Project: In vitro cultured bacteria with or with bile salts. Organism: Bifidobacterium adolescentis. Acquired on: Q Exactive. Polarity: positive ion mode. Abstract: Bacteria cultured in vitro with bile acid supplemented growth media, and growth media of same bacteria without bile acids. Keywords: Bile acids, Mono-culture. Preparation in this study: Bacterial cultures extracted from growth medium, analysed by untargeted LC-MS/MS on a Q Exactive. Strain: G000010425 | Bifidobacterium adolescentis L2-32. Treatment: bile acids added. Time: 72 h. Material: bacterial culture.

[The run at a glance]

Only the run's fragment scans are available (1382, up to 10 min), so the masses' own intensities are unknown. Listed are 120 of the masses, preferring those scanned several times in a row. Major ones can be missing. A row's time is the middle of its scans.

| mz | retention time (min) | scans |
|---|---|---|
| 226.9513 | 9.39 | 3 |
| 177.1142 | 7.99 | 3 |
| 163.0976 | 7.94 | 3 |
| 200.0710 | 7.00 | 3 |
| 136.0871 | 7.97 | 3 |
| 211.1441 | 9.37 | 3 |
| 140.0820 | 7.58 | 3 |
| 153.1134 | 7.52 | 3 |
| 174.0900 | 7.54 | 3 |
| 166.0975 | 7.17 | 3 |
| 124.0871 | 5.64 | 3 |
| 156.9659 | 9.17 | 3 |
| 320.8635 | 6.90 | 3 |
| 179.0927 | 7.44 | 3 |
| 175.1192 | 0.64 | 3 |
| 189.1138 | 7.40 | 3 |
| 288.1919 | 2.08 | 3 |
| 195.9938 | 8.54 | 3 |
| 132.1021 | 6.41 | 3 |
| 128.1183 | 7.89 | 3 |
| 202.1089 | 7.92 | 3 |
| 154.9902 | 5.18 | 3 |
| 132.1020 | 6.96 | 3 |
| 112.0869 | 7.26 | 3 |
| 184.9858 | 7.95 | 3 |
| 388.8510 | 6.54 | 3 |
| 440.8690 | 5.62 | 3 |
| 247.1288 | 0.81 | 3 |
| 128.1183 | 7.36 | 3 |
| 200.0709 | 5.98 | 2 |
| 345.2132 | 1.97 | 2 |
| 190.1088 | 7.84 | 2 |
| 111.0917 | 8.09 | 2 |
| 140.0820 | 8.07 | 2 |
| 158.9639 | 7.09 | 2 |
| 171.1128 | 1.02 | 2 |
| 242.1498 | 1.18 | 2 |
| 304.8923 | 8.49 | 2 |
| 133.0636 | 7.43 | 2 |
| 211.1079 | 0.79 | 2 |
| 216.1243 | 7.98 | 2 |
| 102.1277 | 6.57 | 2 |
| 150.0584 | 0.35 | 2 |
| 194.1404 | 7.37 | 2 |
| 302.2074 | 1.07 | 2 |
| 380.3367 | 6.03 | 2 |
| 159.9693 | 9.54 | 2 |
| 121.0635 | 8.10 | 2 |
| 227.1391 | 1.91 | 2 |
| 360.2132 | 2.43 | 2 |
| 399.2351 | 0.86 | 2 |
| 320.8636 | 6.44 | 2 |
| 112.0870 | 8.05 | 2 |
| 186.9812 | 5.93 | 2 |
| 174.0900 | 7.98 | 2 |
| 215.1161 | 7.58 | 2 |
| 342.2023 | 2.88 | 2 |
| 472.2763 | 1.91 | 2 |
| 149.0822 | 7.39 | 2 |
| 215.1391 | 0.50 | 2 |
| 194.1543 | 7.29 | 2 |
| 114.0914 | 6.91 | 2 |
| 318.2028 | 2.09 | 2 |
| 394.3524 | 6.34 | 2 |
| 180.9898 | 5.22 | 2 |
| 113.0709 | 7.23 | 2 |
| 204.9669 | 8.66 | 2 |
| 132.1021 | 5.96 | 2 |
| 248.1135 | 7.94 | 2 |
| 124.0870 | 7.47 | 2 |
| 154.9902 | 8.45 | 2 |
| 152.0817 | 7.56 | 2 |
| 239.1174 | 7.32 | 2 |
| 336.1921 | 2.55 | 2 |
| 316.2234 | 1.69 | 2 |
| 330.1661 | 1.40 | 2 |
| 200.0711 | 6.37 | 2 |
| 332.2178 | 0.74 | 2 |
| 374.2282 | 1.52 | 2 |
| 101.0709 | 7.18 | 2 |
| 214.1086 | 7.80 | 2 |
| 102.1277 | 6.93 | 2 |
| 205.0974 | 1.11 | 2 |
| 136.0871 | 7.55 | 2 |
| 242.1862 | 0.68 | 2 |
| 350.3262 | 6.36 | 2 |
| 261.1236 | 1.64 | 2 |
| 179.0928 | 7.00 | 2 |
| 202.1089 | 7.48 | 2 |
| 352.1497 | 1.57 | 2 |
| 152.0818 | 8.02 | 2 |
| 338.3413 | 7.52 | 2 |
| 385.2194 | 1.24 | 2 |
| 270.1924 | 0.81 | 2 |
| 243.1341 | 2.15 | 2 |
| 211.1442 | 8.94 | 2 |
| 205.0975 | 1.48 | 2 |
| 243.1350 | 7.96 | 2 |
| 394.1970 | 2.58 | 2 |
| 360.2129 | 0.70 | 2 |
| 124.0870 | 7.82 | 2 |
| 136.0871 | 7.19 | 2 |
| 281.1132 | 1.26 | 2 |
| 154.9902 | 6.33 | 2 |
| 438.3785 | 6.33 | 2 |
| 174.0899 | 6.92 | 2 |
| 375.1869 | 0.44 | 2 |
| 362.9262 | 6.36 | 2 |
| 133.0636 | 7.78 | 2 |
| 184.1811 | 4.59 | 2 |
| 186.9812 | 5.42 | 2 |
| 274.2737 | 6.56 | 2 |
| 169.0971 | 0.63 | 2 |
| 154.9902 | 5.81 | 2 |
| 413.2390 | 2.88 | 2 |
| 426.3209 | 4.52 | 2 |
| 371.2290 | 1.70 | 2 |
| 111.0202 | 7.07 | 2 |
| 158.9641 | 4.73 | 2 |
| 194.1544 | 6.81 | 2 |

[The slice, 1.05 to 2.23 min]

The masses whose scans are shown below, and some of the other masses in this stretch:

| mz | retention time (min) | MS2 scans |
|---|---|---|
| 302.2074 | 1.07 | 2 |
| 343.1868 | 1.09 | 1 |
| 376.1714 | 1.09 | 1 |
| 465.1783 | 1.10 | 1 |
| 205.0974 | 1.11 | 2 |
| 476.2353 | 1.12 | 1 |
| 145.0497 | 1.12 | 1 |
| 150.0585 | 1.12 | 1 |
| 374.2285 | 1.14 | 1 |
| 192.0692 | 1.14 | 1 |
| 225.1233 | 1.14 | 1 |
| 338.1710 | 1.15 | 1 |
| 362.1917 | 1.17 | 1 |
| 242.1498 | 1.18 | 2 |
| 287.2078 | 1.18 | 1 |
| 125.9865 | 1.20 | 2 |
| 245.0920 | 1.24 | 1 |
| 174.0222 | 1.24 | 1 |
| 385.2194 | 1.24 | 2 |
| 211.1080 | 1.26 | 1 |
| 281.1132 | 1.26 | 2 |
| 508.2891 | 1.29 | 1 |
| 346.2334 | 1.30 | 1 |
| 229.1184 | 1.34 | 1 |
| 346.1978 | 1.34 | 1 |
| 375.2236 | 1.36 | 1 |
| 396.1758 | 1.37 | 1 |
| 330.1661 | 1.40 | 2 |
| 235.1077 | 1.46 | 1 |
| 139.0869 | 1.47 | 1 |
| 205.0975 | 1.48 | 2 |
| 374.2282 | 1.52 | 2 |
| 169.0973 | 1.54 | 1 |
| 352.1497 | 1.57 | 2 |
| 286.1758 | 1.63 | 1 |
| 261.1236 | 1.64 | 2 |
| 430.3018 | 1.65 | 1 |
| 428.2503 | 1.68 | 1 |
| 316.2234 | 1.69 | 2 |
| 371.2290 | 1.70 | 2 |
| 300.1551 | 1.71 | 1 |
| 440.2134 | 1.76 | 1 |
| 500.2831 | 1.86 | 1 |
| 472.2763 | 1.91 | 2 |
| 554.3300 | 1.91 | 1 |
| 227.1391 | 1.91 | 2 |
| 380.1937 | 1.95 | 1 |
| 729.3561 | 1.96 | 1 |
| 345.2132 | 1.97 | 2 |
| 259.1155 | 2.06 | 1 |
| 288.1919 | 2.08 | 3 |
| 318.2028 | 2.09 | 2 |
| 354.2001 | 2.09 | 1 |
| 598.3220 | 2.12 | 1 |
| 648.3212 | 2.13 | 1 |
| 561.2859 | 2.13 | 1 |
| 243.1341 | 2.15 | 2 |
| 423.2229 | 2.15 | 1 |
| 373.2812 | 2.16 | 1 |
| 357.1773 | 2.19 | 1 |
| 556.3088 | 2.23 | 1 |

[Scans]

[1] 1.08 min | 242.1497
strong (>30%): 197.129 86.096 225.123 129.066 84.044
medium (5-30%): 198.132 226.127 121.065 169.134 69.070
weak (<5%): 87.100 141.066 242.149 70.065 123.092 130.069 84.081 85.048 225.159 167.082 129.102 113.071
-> [M+H]+ of C11H19N3O3; a weak lead is CC(C)CC1NC(=O)C(CCC(N)=O)NC1=O or something close to it. Likely class: Carboxylic acids and derivatives.
Peaks: 242.149 C11H20N3O3+ precursor; 225.123 C11H17N2O3+ (NH3 lost); 197.129 C10H17N2O2+ (CH3NO lost); 169.134 C9H17N2O+ (C2H3NO2 lost); 129.066 C5H9N2O2+ (C6H11NO lost); 121.065 C8H9O+ (C3H11N3O2 lost); 86.096 C5H12N+ (C6H8N2O3 lost); 84.044 C4H6NO+ (C7H14N2O2 lost); 69.070 C5H9+ (C6H11N3O3 lost)

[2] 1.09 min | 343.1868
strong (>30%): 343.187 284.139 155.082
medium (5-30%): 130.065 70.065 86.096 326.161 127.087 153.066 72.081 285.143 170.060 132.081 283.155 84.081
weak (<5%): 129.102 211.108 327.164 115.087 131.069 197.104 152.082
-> Best ion formula, uncertain: C17H23N6O2+.
Structure candidates for C17H22N6O2 [M+H]+, most likely first: NC(N)=NCCCC1NC(=O)C(Cc2c[nH]c3ccccc23)NC1=O, p=0.35; other, p=0.65
Peaks: 343.187 C17H23N6O2+ precursor; 326.161 C17H20N5O2+ (NH3 lost); 284.139 C16H18N3O2+ (CH5N3 lost); 283.155 C16H19N4O+ (CH4N2O lost); 197.104 C8H13N4O2+ (C9H10N2 lost); 170.060 C11H8NO+ (C6H15N5O lost); 155.082 C7H11N2O2+ (C10H12N4 lost); 153.066 C7H9N2O2+ (C10H14N4 lost); 152.082 C7H10N3O+ (C10H13N3O lost); 132.081 C9H10N+; 130.065 C9H8N+; 129.102 C6H13N2O+; 127.087 C6H11N2O+; 115.087 C5H11N2O+; 86.096 C5H12N+; 84.081 C5H10N+; 72.081 C4H10N+; 70.065 C4H8N+

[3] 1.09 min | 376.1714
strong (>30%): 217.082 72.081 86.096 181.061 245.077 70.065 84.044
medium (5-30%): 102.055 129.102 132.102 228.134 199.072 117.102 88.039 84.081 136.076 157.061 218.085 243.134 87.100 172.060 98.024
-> C15H26N3O8+; most likely C15H25N3O8 as [M+H]+. No structure assigned.
Structure candidates for C15H25N3O8 [M+H]+, most likely first: Asp-Glu-Ile, CCC(C)C(NC(=O)C(CCC(=O)O)NC(=O)C(N)CC(=O)O)C(=O)O, p=0.12; Asp-Glu-Leu, CC(C)CC(NC(=O)C(CCC(=O)O)NC(=O)C(N)CC(=O)O)C(=O)O, p=0.10; Glu-Asp-Leu, CC(C)CC(NC(=O)C(CC(=O)O)NC(=O)C(N)CCC(=O)O)C(=O)O, p=0.03; other, p=0.75
Peaks: 245.077 C9H13N2O6+ (C6H13NO2 lost); 243.134 C11H19N2O4+ (C4H7NO4 lost); 228.134 C10H18N3O3+ (C5H8O5 lost); 217.082 C8H13N2O5+ (C7H13NO3 lost); 199.072 C8H11N2O4+ (C7H15NO4 lost); 181.061 C8H9N2O3+ (C7H17NO5 lost); 172.060 C7H10NO4+; 157.061 C6H9N2O3+; 136.076 C8H10NO+; 132.102 C6H14NO2+; 129.102 C6H13N2O+; 117.102 C5H13N2O+; 102.055 C4H8NO2+; 98.024 C4H4NO2+; 88.039 C3H6NO2+; 86.096 C5H12N+; 84.081 C5H10N+; 84.044 C4H6NO+; 72.081 C4H10N+; 70.065 C4H8N+

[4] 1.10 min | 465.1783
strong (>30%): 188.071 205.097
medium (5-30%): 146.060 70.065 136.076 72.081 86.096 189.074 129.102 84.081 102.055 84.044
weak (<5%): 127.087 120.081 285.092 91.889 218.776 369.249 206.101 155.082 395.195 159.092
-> Best ion formula, uncertain: C21H29N4O6S+.
Structure candidates for C21H28N4O6S [M+H]+, most likely first: CSCCC(NC(=O)C(N)CCC(=O)O)C(=O)NC(Cc1c[nH]c2ccccc12)C(=O)O, p=0.15; CSCCC(N)C(=O)NC(CCC(=O)O)C(=O)NC(Cc1c[nH]c2ccccc12)C(=O)O, p=0.10; other, p=0.75
Peaks: 205.097 C11H13N2O2+; 188.071 C11H10NO2+; 146.060 C9H8NO+; 136.076 C8H10NO+; 129.102 C6H13N2O+; 127.087 C6H11N2O+; 120.081 C8H10N+; 102.055 C4H8NO2+; 86.096 C5H12N+; 84.081 C5H10N+; 84.044 C4H6NO+; 72.081 C4H10N+; 70.065 C4H8N+

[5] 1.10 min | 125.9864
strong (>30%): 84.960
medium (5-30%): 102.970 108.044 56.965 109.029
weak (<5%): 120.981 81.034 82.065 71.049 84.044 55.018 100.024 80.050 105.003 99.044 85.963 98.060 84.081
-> Likely calcium adduct ion: CaC3H4NO2+.

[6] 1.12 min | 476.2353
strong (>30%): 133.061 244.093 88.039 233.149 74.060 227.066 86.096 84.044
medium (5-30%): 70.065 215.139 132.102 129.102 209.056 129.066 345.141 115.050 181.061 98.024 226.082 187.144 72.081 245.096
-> C19H34N5O9+; most likely C19H33N5O9 as [M+H]+. No structure assigned.
Peaks: 345.141 C13H21N4O7+ (C6H13NO2 lost); 244.093 C9H14N3O5+; 233.149 C10H21N2O4+; 227.066 C9H11N2O5+; 226.082 C9H12N3O4+; 215.139 C10H19N2O3+; 209.056 C9H9N2O4+; 187.144 C9H19N2O2+; 181.061 C8H9N2O3+; 133.061 C4H9N2O3+; 132.102 C6H14NO2+; 129.102 C6H13N2O+; 129.066 C5H9N2O2+; 115.050 C4H7N2O2+; 98.024 C4H4NO2+; 88.039 C3H6NO2+; 86.096 C5H12N+; 84.044 C4H6NO+; 74.060 C3H8NO+; 72.081 C4H10N+; 70.065 C4H8N+

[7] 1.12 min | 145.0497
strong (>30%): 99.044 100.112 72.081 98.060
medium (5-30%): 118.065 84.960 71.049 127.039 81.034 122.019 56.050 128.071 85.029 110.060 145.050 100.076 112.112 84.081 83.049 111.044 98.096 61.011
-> Ion formula C6H9O4+; adduct and structure open. Much of the strong signal is not assigned to this ion.

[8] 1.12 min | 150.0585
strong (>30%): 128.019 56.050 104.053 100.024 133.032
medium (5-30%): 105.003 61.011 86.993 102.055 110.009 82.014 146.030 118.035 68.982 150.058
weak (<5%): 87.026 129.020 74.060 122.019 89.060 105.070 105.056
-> Ion formula C5H12NO2S+; adduct and structure open. Possibly formed in the source. Much of the strong signal is not assigned to this ion.

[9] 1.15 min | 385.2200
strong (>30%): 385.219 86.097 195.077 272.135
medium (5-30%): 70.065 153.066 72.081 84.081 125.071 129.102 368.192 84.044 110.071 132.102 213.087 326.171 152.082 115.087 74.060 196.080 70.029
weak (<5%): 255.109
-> Best ion formula, uncertain: C16H29N6O5+.
Peaks: 385.219 C16H29N6O5+ precursor; 368.192 C16H26N5O5+ (NH3 lost); 326.171 C15H24N3O5+ (CH5N3 lost); 272.135 C10H18N5O4+ (C6H11NO lost); 255.109 C10H15N4O4+ (C6H14N2O lost); 213.087 C9H13N2O4+ (C7H16N4O lost); 195.077 C9H11N2O3+ (C7H18N4O2 lost); 153.066 C7H9N2O2+; 152.082 C7H10N3O+; 132.102 C6H14NO2+; 129.102 C6H13N2O+; 125.071 C6H9N2O+; 115.087 C5H11N2O+; 110.071 C5H8N3+; 86.097 C5H12N+; 84.081 C5H10N+; 84.044 C4H6NO+; 74.060 C3H8NO+; 72.081 C4H10N+; 70.065 C4H8N+; 70.029 C3H4NO+

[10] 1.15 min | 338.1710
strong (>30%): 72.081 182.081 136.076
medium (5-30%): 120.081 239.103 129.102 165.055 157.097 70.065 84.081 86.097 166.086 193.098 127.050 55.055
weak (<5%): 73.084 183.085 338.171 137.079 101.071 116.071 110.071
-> [M+H]+ of C16H23N3O5; a weak lead is Val-Gly-Tyr, CC(C)C(N)C(=O)NCC(=O)NC(Cc1ccc(O)cc1)C(=O)O or something close to it.
Structure candidates for C16H23N3O5 [M+H]+, most likely first: Val-Gly-Tyr, CC(C)C(N)C(=O)NCC(=O)NC(Cc1ccc(O)cc1)C(=O)O, p=0.34; Gly-Val-Tyr, CC(C)C(NC(=O)CN)C(=O)NC(Cc1ccc(O)cc1)C(=O)O, p=0.08; other, p=0.58
Peaks: 338.171 C16H24N3O5+ precursor; 239.103 C11H15N2O4+ (C5H9NO lost); 193.098 C10H13N2O2+ (C6H11NO3 lost); 182.081 C9H12NO3+ (C7H12N2O2 lost); 166.086 C9H12NO2+ (C7H12N2O3 lost); 165.055 C9H9O3+ (C7H15N3O2 lost); 157.097 C7H13N2O2+ (C9H11NO3 lost); 136.076 C8H10NO+; 129.102 C6H13N2O+; 127.050 C5H7N2O2+; 120.081 C8H10N+; 86.097 C5H12N+; 84.081 C5H10N+; 72.081 C4H10N+; 70.065 C4H8N+; 55.055 C4H7+

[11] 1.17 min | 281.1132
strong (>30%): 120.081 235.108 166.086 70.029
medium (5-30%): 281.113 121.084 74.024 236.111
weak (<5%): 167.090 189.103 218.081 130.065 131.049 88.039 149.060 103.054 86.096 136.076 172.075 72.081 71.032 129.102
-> [M+H]+ of C13H16N2O5; best candidate, uncertain: beta-aspartyl-phenylalanine, NC(CC(=O)NC(Cc1ccccc1)C(=O)O)C(=O)O.
Structure candidates for C13H16N2O5 [M+H]+, most likely first: beta-aspartyl-phenylalanine, NC(CC(=O)NC(Cc1ccccc1)C(=O)O)C(=O)O, p=0.62; Asp-Phe, NC(CC(=O)O)C(=O)NC(Cc1ccccc1)C(=O)O, p=0.05; other, p=0.33
Peaks: 281.113 C13H17N2O5+ precursor; 235.108 C12H15N2O3+ (CH2O2 lost); 189.103 C11H13N2O+ (C2H4O4 lost); 166.086 C9H12NO2+ (C4H5NO3 lost); 120.081 C8H10N+ (C5H7NO5 lost); 74.024 C2H4NO2+; 70.029 C3H4NO+

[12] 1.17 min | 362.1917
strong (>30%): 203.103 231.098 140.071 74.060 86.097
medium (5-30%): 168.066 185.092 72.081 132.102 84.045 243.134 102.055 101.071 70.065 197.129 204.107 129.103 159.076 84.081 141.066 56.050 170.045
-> C15H28N3O7+; most likely C15H27N3O7 as [M+H]+. No structure assigned. Likely class: Polypeptides.
Structure candidates for C15H27N3O7 [M+H]+, most likely first: Thr-Glu-Leu, CC(C)CC(NC(=O)C(CCC(=O)O)NC(=O)C(N)C(C)O)C(=O)O, p=0.25; Thr-Glu-Ile, CCC(C)C(NC(=O)C(CCC(=O)O)NC(=O)C(N)C(C)O)C(=O)O, p=0.09; other, p=0.66
Peaks: 243.134 C11H19N2O4+ (C4H9NO3 lost); 231.098 C9H15N2O5+ (C6H13NO2 lost); 203.103 C8H15N2O4+ (C7H13NO3 lost); 197.129 C10H17N2O2+ (C5H11NO5 lost); 185.092 C8H13N2O3+ (C7H15NO4 lost); 170.045 C7H8NO4+ (C8H20N2O3 lost); 168.066 C8H10NO3+ (C7H18N2O4 lost); 159.076 C6H11N2O3+; 141.066 C6H9N2O2+; 140.071 C7H10NO2+; 132.102 C6H14NO2+; 129.103 C6H13N2O+; 102.055 C4H8NO2+; 101.071 C4H9N2O+; 86.097 C5H12N+; 84.081 C5H10N+; 84.045 C4H6NO+; 74.060 C3H8NO+; 72.081 C4H10N+; 70.065 C4H8N+; 56.050 C3H6N+

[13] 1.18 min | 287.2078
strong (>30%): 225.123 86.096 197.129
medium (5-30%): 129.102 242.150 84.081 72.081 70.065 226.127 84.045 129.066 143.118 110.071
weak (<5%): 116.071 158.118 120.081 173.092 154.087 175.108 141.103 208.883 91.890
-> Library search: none. Tentative formulas, best first: C13H27N4O3+, score 0.20. Precursor loses C2H7N to 242.150. Small ions: 143.118 C7H15N2O+, 129.102 C6H13N2O+, 129.066 C5H9N2O2+, 86.096 C5H12N+, 84.081 C5H10N+, 84.045 C4H6NO+, 72.081 C4H10N+, 70.065 C4H8N+. Commonly read as 86.096 (leucine or isoleucine immonium), 84.081 (lysine or pipecolate immonium), 70.065 (proline immonium), though other structures fit.

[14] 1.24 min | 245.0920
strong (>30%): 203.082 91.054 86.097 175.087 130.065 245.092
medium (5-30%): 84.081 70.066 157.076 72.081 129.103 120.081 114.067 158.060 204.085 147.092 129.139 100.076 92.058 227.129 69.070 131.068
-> Ion formula C13H13N2O3+; adduct and structure open.
Peaks: 245.092 C13H13N2O3+ precursor; 203.082 C11H11N2O2+ (C2H2O lost); 175.087 C10H11N2O+ (C3H2O2 lost); 158.060 C10H8NO+ (C3H5NO2 lost); 157.076 C10H9N2+ (C3H4O3 lost); 147.092 C9H11N2+ (C4H2O3 lost); 130.065 C9H8N+ (C4H5NO3 lost); 120.081 C8H10N+ (C5H3NO3 lost); 91.054 C7H7+ (C6H6N2O3 lost); 70.066 C4H8N+ (C9H5NO3 lost); 69.070 C5H9+ (C8H4N2O3 lost)

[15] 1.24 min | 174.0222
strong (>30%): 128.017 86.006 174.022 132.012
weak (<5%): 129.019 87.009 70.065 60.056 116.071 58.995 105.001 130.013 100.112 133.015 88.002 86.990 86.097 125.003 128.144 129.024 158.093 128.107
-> C6H8NO3S+; most likely C6H7NO3S as [M+H]+. No structure assigned.
Structure candidates for C6H7NO3S [M+H]+, most likely first: CC(=O)C1=NC(C(=O)O)CS1 (in silico), p=0.21; 7-oxo-4-thia-1-azabicyclo[3.2.0]heptane-2-carboxylic acid, O=C(O)C1CSC2CC(=O)N21, p=0.07; other, p=0.72
Peaks: 174.022 C6H8NO3S+ precursor; 132.012 C4H6NO2S+ (C2H2O lost); 128.017 C5H6NOS+ (CH2O2 lost); 86.006 C3H4NS+ (C3H4O3 lost)

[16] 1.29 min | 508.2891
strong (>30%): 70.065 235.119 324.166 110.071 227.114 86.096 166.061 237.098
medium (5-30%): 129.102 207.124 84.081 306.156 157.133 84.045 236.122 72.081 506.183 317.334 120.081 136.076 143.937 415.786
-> C23H38N7O6+; most likely C23H37N7O6 as [M+H]+. No structure assigned. Likely class: Polypeptides.
Structure candidates for C23H37N7O6 [M+H]+, most likely first: CC(C)CC(NC(=O)C(C)N)C(=O)N1CCCC1C(=O)NC(Cc1c[nH]cn1)C(=O)NC(C)C(=O)O, p=0.28; CCC(C)C(NC(=O)C(C)N)C(=O)N1CCCC1C(=O)NC(Cc1cnc[nH]1)C(=O)NC(C)C(=O)O (in silico), p=0.08; other, p=0.64
Peaks: 324.166 C14H22N5O4+ (C9H16N2O2 lost); 306.156 C14H20N5O3+; 237.098 C10H13N4O3+; 227.114 C9H15N4O3+; 207.124 C10H15N4O+; 166.061 C7H8N3O2+; 157.133 C8H17N2O+; 136.076 C8H10NO+; 129.102 C6H13N2O+; 120.081 C8H10N+; 110.071 C5H8N3+; 86.096 C5H12N+; 84.081 C5H10N+; 84.045 C4H6NO+; 72.081 C4H10N+; 70.065 C4H8N+

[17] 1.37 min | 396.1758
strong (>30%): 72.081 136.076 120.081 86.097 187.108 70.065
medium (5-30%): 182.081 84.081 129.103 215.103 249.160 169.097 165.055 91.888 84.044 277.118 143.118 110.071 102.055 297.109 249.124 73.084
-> C18H26N3O7+; most likely C18H25N3O7 as [M+H]+. No structure assigned. Likely class: Polypeptides.
Structure candidates for C18H25N3O7 [M+H]+, most likely first: Val-Asp-Tyr, CC(C)C(N)C(=O)NC(CC(=O)O)C(=O)NC(Cc1ccc(O)cc1)C(=O)O, p=0.49; other, p=0.51
Peaks: 297.109 C13H17N2O6+ (C5H9NO lost); 277.118 C14H17N2O4+ (C4H9NO3 lost); 249.160 C14H21N2O2+ (C4H5NO5 lost); 249.124 C13H17N2O3+ (C5H9NO4 lost); 215.103 C9H15N2O4+ (C9H11NO3 lost); 187.108 C8H15N2O3+; 182.081 C9H12NO3+; 169.097 C8H13N2O2+; 165.055 C9H9O3+; 143.118 C7H15N2O+; 136.076 C8H10NO+; 129.103 C6H13N2O+; 120.081 C8H10N+; 110.071 C5H8N3+; 102.055 C4H8NO2+; 86.097 C5H12N+; 84.081 C5H10N+; 84.044 C4H6NO+; 72.081 C4H10N+; 70.065 C4H8N+

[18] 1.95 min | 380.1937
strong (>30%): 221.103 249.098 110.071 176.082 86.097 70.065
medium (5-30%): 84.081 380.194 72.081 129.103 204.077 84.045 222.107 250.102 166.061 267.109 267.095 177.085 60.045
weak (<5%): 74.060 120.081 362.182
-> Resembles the [M+H]+ spectrum of Pglu-his-pro (O=C1CCC(C(=O)NC(Cc2cnc[nH]2)C(=O)N2CCCC2C(=O)O)N1, m/z 364.1615); the precursor differs by +CH4. Likely C17H25N5O5, observed as [M+H]+. The scaffold is a hypothesis.
Peaks: 380.194 C17H26N5O5+ precursor; 267.109 C11H15N4O4+ (C6H11NO lost); 249.098 C11H13N4O3+ (C6H13NO2 lost); 221.103 C10H13N4O2+ (C7H13NO3 lost); 204.077 C10H10N3O2+ (C7H16N2O3 lost); 176.082 C9H10N3O+; 166.061 C7H8N3O2+; 120.081 C8H10N+; 110.071 C5H8N3+; 86.097 C5H12N+; 84.081 C5H10N+; 84.045 C4H6NO+; 72.081 C4H10N+; 70.065 C4H8N+

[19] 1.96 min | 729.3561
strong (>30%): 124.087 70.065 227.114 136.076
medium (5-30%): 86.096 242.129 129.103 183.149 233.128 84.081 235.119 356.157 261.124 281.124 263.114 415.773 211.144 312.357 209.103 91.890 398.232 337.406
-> C34H49N8O10+; most likely C34H48N8O10 as [M+H]+. No structure assigned. Likely class: Polypeptides.
Peaks: 263.114 C12H15N4O3+; 261.124 C14H17N2O3+; 242.129 C14H16N3O+; 233.128 C13H17N2O2+; 211.144 C11H19N2O2+; 183.149 C10H19N2O+; 136.076 C8H10NO+; 129.103 C6H13N2O+; 124.087 C6H10N3+; 86.096 C5H12N+; 84.081 C5H10N+; 70.065 C4H8N+

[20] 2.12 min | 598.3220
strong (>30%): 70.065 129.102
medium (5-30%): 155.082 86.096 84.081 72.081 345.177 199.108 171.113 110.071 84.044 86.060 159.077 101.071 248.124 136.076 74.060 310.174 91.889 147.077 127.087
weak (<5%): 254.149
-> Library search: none. No confident formula. Small ions: 159.077 C6H11N2O3+, 147.077 C5H11N2O3+, 136.076 C8H10NO+, 129.102 C6H13N2O+, 127.087 C6H11N2O+, 110.071 C5H8N3+, 101.071 C4H9N2O+, 86.096 C5H12N+, 86.060 C4H8NO+, 84.081 C5H10N+, 84.044 C4H6NO+, 74.060 C3H8NO+, 72.081 C4H10N+, 70.065 C4H8N+. Commonly read as 86.096 (leucine or isoleucine immonium), 84.081 (lysine or pipecolate immonium), 70.065 (proline immonium), though other structures fit.

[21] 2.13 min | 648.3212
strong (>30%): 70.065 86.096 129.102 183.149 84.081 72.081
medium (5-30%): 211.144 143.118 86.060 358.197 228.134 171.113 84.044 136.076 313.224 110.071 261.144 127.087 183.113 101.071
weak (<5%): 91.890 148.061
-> C30H46N7O7S+; most likely C30H45N7O7S as [M+H]+. No structure assigned. A better scan would help confirm this.
Peaks: 313.224 C15H29N4O3+; 261.144 C11H21N2O5+; 228.134 C10H18N3O3+; 211.144 C11H19N2O2+; 183.149 C10H19N2O+; 183.113 C9H15N2O2+; 171.113 C8H15N2O2+; 148.061 C5H10NO4+; 143.118 C7H15N2O+; 136.076 C8H10NO+; 129.102 C6H13N2O+; 127.087 C6H11N2O+; 110.071 C5H8N3+; 101.071 C4H9N2O+; 86.096 C5H12N+; 86.060 C4H8NO+; 84.081 C5H10N+; 84.044 C4H6NO+; 72.081 C4H10N+; 70.065 C4H8N+

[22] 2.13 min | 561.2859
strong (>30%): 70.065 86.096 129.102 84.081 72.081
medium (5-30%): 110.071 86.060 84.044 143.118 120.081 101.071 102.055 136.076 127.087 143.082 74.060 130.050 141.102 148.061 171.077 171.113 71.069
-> Best ion formula, uncertain: C23H41N6O10+. Another ion of the same compound would help confirm this.
Peaks: 171.113 C8H15N2O2+; 171.077 C7H11N2O3+; 148.061 C5H10NO4+; 143.118 C7H15N2O+; 143.082 C6H11N2O2+; 141.102 C7H13N2O+; 136.076 C8H10NO+; 130.050 C5H8NO3+; 129.102 C6H13N2O+; 127.087 C6H11N2O+; 120.081 C8H10N+; 110.071 C5H8N3+; 102.055 C4H8NO2+; 101.071 C4H9N2O+; 86.096 C5H12N+; 86.060 C4H8NO+; 84.081 C5H10N+; 84.044 C4H6NO+; 74.060 C3H8NO+; 72.081 C4H10N+; 70.065 C4H8N+

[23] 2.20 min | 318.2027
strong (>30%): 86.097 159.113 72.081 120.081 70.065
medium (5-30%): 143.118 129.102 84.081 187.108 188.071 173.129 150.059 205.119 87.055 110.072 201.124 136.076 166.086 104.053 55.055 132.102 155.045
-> C14H28N3O5+; most likely C14H27N3O5 as [M+H]+. No structure assigned. A better scan would help confirm this.
Peaks: 205.119 C8H17N2O4+ (C6H11NO lost); 201.124 C9H17N2O3+ (C5H11NO2 lost); 187.108 C8H15N2O3+ (C6H13NO2 lost); 173.129 C8H17N2O2+ (C6H11NO3 lost); 166.086 C9H12NO2+; 159.113 C7H15N2O2+ (C7H13NO3 lost); 155.045 C6H7N2O3+; 143.118 C7H15N2O+ (C7H13NO4 lost); 136.076 C8H10NO+; 132.102 C6H14NO2+ (C8H14N2O3 lost); 129.102 C6H13N2O+ (C8H15NO4 lost); 120.081 C8H10N+; 110.072 C5H8N3+; 87.055 C3H7N2O+; 86.097 C5H12N+; 84.081 C5H10N+; 72.081 C4H10N+; 70.065 C4H8N+; 55.055 C4H7+

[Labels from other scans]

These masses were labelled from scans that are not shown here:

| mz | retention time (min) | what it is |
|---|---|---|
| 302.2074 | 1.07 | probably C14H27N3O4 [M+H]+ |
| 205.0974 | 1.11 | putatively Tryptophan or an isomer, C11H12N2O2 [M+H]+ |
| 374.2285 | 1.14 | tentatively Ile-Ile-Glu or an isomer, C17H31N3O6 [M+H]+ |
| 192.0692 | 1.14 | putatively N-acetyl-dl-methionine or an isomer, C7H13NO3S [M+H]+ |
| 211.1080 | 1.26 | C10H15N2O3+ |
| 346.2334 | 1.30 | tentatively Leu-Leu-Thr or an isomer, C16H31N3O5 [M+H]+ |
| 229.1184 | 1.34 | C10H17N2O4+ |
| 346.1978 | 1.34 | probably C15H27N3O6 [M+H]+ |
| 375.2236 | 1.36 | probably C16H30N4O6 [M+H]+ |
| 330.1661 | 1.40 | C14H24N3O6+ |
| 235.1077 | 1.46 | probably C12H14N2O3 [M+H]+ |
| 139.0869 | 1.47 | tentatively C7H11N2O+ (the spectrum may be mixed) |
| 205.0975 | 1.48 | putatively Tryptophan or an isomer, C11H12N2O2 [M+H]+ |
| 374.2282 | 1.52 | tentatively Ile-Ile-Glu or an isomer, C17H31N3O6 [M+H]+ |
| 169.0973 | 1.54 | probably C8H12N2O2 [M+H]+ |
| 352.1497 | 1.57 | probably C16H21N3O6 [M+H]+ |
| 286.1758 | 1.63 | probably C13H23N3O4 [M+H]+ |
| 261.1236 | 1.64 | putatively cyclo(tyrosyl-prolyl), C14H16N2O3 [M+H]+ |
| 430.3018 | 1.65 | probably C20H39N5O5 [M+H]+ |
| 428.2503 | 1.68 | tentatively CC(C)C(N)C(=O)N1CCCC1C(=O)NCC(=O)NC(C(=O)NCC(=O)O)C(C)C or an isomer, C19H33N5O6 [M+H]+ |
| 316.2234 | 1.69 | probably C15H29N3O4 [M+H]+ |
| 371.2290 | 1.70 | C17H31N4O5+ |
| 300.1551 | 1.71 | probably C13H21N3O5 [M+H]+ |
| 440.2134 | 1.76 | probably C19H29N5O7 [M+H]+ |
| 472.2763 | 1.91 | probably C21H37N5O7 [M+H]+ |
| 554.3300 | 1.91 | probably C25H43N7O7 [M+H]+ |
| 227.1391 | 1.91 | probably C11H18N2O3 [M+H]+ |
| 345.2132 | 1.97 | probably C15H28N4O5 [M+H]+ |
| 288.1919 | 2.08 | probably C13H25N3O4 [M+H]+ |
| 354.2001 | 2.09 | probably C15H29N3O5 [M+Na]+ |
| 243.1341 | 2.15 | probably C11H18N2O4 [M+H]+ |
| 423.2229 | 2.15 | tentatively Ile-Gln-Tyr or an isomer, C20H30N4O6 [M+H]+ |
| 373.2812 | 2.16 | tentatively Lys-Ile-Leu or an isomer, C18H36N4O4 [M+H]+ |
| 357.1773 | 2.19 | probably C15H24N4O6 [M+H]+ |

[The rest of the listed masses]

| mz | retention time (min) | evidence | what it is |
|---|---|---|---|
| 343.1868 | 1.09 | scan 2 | tentatively C17H23N6O2+ |
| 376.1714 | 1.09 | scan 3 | probably C15H25N3O8 [M+H]+ |
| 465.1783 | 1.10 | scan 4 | tentatively C21H29N4O6S+ |
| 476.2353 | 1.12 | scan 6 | probably C19H33N5O9 [M+H]+ |
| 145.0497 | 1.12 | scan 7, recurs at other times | probably C6H9O4+ (the spectrum may be mixed) (perhaps background, or a peak's tail) |
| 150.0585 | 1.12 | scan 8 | probably C5H12NO2S+ (the spectrum may be mixed) |
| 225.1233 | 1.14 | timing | probably [M+H-NH3]+ of the molecule that gives 242.1498 (tentatively CC(C)CC1NC(=O)C(CCC(N)=O)NC1=O or an isomer) |
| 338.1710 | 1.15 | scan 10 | tentatively Val-Gly-Tyr or an isomer, C16H23N3O5 [M+H]+ |
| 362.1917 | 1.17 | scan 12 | probably C15H27N3O7 [M+H]+ |
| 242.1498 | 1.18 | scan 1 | tentatively CC(C)CC1NC(=O)C(CCC(N)=O)NC1=O or an isomer, C11H19N3O3 [M+H]+ |
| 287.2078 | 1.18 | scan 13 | no label |
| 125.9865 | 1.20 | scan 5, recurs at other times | probably a calcium adduct ion (perhaps background, or a peak's tail) |
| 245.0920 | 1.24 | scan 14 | C13H13N2O3+ |
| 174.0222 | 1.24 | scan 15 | probably C6H7NO3S [M+H]+ |
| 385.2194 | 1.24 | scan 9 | tentatively C16H29N6O5+ |
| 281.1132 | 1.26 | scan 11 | tentatively beta-aspartyl-phenylalanine, C13H16N2O5 [M+H]+ |
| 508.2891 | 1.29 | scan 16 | probably C23H37N7O6 [M+H]+ |
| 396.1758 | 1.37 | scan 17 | probably C18H25N3O7 [M+H]+ |
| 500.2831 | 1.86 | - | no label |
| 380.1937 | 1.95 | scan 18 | probably C17H25N5O5 [M+H]+ |
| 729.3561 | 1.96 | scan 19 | probably C34H48N8O10 [M+H]+ |
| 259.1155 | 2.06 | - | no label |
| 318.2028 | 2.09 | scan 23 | probably C14H27N3O5 [M+H]+ |
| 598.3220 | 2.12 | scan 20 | no label |
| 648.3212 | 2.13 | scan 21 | probably C30H45N7O7S [M+H]+ |
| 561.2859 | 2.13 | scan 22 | tentatively C23H41N6O10+ |
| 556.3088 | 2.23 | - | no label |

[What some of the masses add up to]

- At 1.18 min, 2 masses probably come from one molecule, tentatively CC(C)CC1NC(=O)C(CCC(N)=O)NC1=O or an isomer (C11H19N3O3): 242.1498 [M+H]+ and 225.1233 [M+H-NH3]+.